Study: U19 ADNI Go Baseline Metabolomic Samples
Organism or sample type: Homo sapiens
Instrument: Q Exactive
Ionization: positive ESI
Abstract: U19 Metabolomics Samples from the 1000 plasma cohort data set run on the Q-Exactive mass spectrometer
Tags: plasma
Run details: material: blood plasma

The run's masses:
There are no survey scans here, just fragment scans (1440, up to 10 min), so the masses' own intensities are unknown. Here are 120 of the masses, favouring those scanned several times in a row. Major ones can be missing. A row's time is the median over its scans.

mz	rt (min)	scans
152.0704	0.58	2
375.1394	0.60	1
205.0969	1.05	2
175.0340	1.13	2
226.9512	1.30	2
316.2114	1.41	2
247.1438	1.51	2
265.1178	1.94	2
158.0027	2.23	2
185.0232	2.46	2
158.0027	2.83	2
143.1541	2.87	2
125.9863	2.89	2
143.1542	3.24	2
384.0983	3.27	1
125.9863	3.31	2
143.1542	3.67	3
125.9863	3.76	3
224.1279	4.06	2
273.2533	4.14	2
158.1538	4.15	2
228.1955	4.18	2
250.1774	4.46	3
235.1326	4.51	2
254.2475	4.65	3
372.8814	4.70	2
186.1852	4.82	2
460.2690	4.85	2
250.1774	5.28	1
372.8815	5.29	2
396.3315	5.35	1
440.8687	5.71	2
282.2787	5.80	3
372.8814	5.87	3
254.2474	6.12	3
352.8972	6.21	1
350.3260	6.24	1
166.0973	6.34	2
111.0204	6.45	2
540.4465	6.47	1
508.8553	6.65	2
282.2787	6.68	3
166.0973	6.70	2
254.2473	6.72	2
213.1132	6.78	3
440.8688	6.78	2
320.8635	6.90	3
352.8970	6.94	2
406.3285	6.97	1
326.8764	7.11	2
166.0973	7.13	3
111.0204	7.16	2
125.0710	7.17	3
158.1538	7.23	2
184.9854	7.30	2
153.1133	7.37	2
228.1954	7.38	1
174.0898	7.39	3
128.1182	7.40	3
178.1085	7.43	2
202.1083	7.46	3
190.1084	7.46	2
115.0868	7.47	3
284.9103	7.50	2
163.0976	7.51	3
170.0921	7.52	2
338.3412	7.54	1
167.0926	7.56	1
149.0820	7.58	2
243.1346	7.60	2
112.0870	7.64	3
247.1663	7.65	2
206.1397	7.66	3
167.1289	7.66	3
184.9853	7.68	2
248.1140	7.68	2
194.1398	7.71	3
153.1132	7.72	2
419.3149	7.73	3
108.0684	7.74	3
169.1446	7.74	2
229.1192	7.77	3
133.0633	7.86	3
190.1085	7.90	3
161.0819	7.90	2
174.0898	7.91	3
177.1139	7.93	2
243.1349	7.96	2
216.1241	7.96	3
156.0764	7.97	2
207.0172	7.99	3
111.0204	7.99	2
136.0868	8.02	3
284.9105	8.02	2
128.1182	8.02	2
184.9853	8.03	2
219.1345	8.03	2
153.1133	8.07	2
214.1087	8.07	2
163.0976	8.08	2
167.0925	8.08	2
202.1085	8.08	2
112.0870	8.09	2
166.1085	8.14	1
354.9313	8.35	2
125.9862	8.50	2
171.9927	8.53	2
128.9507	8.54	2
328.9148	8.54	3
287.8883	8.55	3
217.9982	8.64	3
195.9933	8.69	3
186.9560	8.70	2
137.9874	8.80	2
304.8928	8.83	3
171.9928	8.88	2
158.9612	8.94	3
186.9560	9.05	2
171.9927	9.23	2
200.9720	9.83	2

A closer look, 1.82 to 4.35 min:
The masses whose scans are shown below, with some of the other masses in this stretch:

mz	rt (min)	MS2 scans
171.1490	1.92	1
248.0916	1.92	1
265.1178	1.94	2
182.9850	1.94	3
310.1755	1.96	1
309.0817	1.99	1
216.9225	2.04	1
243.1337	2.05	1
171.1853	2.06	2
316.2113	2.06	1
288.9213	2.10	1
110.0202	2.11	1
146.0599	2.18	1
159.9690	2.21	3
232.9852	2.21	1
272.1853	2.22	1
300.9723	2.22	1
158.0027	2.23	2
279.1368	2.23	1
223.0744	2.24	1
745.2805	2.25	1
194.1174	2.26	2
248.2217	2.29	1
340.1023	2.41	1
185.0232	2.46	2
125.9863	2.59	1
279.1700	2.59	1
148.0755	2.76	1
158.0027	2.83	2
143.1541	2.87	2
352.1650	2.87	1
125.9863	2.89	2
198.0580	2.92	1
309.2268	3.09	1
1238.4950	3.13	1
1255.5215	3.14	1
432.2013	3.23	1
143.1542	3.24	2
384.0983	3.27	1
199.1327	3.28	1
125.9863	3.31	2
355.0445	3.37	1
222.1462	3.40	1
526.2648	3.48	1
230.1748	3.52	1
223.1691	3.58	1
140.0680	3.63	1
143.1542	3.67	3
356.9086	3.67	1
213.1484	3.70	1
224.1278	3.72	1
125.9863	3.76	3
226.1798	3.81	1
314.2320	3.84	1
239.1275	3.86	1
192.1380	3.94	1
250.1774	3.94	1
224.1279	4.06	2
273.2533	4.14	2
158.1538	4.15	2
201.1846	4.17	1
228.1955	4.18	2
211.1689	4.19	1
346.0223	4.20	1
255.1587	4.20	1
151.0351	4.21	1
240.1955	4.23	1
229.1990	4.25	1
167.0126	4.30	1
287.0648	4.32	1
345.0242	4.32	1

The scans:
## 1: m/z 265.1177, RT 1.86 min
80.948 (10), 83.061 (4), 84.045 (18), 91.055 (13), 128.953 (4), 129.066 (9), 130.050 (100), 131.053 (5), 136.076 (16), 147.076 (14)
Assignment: C13H16N2O4, seen as [M+H]+. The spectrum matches Phenylacetylglutamine, NC(=O)CCC(NC(=O)Cc1ccccc1)C(=O)O (MSI level 2).

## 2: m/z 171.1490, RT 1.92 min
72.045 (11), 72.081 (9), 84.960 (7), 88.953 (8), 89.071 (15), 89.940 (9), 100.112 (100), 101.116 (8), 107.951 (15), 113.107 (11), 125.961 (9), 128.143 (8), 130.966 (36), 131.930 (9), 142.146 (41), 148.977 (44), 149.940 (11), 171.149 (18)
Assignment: C9H19N2O+; most likely C9H18N2O as [M+H]+. No structure assigned.

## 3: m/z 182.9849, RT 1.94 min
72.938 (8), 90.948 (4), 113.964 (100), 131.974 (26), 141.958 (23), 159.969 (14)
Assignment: Reads as inorganic or metal-containing ion.

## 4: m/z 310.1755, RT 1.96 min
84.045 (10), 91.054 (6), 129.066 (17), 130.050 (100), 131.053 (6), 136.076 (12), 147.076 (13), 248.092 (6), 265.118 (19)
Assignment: Precursor loses C2H7N to 265.118. Ion formula probably C15H24N3O4+.

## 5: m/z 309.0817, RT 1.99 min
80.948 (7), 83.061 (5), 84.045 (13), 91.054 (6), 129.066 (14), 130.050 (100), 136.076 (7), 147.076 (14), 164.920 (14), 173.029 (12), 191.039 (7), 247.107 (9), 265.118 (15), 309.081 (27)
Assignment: Elutes with scan 1, and together they fit one molecule, C13H16N2O4, as [M+H]+ there and [M+2Na-H]+ here. Going by this scan only: By mass alone: 147.076 C5H11N2O3+, 130.050 C5H8NO3+, 129.066 C5H9N2O2+, 91.054 C7H7+, 84.045 C4H6NO+.

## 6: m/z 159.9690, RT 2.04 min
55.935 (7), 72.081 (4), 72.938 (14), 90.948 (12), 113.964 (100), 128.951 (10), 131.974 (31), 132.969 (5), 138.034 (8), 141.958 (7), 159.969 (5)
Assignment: Reads as inorganic or metal-containing ion.

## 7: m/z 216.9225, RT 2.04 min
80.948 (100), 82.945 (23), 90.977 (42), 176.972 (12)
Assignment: Reads as salt cluster ion (C2O2ClF3Na3+).

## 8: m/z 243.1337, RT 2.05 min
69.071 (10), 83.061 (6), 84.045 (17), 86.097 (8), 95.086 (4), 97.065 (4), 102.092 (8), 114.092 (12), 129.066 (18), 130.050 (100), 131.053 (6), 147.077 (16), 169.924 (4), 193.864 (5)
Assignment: Precursor loses C5H7NO3 to 114.092. Assigned ions: 147.077 C5H11N2O3+, 130.050 C5H8NO3+, 129.066 C5H9N2O2+, 84.045 C4H6NO+. C11H19N2O4+; most likely C11H18N2O4 as [M+H]+. No structure assigned.

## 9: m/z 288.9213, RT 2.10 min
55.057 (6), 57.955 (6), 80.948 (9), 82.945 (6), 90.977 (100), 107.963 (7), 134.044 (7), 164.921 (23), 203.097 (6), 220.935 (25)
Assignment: Reads as inorganic or metal-containing ion.

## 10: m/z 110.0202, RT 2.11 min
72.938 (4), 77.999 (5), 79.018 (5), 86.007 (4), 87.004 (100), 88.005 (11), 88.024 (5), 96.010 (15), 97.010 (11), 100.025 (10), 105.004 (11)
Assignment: Reads as inorganic or metal-containing ion.

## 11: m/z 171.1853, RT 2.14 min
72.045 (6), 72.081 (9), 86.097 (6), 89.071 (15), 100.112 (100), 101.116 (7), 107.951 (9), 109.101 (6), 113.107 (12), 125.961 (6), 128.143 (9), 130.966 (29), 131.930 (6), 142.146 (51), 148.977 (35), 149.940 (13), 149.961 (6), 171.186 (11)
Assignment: C10H23N2+; most likely C10H22N2 as [M+H]+. No structure assigned.
Possible structures for C10H22N2 [M+H]+ (probability):
0.17 N,N,N',N'-tetraethylethene-1,2-diamine, CCN(C=CN(CC)CC)CC
0.83 other

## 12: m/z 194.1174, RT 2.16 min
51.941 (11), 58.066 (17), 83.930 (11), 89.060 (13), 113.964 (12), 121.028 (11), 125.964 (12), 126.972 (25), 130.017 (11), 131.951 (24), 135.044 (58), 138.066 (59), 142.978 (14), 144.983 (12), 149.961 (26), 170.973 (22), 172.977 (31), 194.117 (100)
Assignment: Precursor loses C3H9N to 135.044. The ion is C11H16NO2+. A better scan would help confirm this.

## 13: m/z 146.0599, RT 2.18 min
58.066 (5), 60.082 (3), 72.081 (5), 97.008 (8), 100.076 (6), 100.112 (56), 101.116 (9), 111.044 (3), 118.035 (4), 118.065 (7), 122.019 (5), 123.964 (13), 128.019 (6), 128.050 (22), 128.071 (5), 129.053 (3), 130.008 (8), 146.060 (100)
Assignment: Precursor loses H2O to 128.050, CO to 118.065. Peaks explained: 128.050 C9H6N+, 118.065 C8H8N+. Ion formula probably C9H8NO+.

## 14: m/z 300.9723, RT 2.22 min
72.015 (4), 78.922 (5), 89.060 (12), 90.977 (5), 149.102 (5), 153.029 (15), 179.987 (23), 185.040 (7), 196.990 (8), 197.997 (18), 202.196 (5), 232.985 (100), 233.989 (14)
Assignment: Reads as inorganic or metal-containing ion. A better scan would help confirm this.

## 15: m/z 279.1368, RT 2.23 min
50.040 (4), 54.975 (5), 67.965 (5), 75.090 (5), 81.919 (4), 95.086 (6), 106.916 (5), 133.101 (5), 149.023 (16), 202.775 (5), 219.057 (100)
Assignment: By mass alone: 133.101 C10H13+, 95.086 C7H11+. Formula candidates: C11H23N2O4S+ 0.43.

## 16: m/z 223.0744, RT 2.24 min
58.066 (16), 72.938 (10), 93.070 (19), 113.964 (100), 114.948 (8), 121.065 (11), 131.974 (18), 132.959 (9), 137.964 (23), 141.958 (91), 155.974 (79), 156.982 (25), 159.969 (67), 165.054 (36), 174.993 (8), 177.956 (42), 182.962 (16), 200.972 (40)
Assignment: By mass alone: 121.065 C8H9O+, 93.070 C7H9+.

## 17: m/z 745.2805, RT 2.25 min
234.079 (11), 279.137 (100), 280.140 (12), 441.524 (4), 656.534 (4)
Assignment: No confident match or formula.

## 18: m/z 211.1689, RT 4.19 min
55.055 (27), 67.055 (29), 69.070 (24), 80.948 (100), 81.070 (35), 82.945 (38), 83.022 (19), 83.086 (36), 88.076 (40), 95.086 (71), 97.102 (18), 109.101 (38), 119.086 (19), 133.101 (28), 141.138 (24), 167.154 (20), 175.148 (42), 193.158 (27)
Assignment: Precursor loses H2O to 193.158, 2 H2O to 175.148. Peaks explained: 175.148 C13H19+, 95.086 C7H11+. C13H23O2+; most likely C13H22O2 as [M+H]+. No structure assigned.

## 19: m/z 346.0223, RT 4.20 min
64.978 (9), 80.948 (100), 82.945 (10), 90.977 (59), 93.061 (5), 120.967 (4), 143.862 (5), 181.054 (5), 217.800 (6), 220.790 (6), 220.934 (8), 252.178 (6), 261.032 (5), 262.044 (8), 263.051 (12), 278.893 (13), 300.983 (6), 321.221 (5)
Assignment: Reads as inorganic or metal-containing ion.

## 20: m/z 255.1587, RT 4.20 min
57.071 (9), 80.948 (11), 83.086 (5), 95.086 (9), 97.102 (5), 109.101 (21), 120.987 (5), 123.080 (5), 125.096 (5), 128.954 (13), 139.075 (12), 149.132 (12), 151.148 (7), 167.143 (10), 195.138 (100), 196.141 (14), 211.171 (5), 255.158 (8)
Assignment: Precursor loses C2H4O2 to 195.138, C6H10O4 to 109.101. C14H23O4+; most likely C14H22O4 as [M+H]+. No structure assigned.

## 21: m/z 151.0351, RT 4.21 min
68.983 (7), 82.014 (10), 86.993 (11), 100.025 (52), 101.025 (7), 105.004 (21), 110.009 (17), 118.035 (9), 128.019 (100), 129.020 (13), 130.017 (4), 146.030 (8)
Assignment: Reads as magnesium adduct ion (MgC5H7N2O2+).

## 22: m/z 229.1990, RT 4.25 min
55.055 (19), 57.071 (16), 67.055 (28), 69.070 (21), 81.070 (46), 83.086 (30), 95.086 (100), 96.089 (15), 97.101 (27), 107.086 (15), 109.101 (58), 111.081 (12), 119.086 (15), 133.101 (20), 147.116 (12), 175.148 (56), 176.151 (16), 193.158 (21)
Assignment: The ion is C13H26NO2+. What was isolated is the M+1 isotope of that ion.

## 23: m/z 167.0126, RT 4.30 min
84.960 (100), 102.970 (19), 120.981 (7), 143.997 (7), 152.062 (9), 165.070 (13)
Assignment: Reads as inorganic or metal-containing ion.

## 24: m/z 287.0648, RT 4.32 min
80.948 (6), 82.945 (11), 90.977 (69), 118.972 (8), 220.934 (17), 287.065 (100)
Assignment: Reads as inorganic or metal-containing ion.

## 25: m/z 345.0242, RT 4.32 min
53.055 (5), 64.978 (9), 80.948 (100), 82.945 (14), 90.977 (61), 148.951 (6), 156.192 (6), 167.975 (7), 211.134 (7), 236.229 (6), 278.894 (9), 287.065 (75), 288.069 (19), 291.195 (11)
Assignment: Reads as inorganic or metal-containing ion.

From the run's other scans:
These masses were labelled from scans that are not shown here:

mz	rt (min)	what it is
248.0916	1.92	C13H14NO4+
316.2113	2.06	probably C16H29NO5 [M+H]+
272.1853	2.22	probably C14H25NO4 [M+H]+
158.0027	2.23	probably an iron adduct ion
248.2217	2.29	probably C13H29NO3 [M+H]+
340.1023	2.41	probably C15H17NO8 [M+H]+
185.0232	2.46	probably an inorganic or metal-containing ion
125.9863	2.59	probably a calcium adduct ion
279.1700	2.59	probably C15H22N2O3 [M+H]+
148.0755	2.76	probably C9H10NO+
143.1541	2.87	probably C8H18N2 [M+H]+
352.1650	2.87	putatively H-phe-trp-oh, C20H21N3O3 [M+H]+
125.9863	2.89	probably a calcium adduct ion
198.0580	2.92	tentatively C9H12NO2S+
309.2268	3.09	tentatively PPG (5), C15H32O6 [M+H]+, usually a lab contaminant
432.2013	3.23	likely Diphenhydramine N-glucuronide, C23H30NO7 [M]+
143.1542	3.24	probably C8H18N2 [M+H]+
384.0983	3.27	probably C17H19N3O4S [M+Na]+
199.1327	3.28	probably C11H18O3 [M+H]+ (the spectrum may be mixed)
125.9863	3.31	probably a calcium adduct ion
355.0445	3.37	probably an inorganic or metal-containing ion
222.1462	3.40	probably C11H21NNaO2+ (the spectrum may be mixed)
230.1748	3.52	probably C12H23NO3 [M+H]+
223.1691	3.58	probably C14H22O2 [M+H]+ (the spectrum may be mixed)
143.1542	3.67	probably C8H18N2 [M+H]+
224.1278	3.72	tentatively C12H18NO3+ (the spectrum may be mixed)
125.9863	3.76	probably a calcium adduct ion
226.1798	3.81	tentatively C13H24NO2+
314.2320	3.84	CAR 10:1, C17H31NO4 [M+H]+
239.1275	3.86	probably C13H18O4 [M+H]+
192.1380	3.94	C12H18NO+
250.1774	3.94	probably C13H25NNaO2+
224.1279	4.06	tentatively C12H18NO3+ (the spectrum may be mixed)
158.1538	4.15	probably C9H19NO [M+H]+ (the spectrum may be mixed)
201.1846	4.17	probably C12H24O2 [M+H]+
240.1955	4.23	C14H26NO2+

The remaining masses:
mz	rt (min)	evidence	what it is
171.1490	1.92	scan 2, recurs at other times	probably C9H18N2O [M+H]+ (perhaps background, or a peak's tail)
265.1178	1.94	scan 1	putatively Phenylacetylglutamine, C13H16N2O4 [M+H]+
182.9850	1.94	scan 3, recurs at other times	probably an inorganic or metal-containing ion (perhaps background, or a peak's tail)
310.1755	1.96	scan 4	tentatively C15H24N3O4+
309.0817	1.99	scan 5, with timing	probably [M+2Na-H]+ of the molecule that gives 265.1178 (putatively Phenylacetylglutamine)
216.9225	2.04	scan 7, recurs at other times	probably a salt cluster ion (perhaps background, or a peak's tail)
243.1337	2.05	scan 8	probably C11H18N2O4 [M+H]+
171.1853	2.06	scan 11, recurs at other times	probably C10H22N2 [M+H]+ (perhaps background, or a peak's tail)
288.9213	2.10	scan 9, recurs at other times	probably an inorganic or metal-containing ion (perhaps background, or a peak's tail)
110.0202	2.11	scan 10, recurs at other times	probably an inorganic or metal-containing ion (perhaps background, or a peak's tail)
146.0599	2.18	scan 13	tentatively C9H8NO+
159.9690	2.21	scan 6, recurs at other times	probably an inorganic or metal-containing ion (perhaps background, or a peak's tail)
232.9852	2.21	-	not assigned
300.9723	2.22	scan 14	probably an inorganic or metal-containing ion
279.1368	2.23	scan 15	not assigned
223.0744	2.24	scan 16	not assigned
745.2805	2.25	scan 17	not assigned
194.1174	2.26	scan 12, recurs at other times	probably C11H16NO2+ (perhaps background, or a peak's tail)
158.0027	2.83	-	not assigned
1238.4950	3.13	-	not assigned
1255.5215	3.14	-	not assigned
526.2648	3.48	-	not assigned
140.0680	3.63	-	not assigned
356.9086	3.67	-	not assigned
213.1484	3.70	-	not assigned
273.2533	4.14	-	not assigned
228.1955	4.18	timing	probably [M+NH4]+ of the molecule that gives 211.1689 (C13H22O2)
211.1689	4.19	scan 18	probably C13H22O2 [M+H]+
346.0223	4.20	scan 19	probably an inorganic or metal-containing ion
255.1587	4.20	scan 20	probably C14H22O4 [M+H]+
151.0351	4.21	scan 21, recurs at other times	probably a magnesium adduct ion (perhaps background, or a peak's tail)
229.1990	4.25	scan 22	perhaps an isotope peak of C13H26NO2+
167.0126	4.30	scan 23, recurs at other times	probably an inorganic or metal-containing ion (perhaps background, or a peak's tail)
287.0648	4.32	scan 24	probably an inorganic or metal-containing ion
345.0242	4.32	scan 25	probably an inorganic or metal-containing ion

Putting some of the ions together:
- At 1.94 min, 2 masses probably come from one molecule, putatively Phenylacetylglutamine (C13H16N2O4): 265.1178 [M+H]+ and 309.0817 [M+2Na-H]+.
- At 4.19 min, 2 masses probably come from one molecule, C13H22O2: 211.1689 [M+H]+ and 228.1955 [M+NH4]+.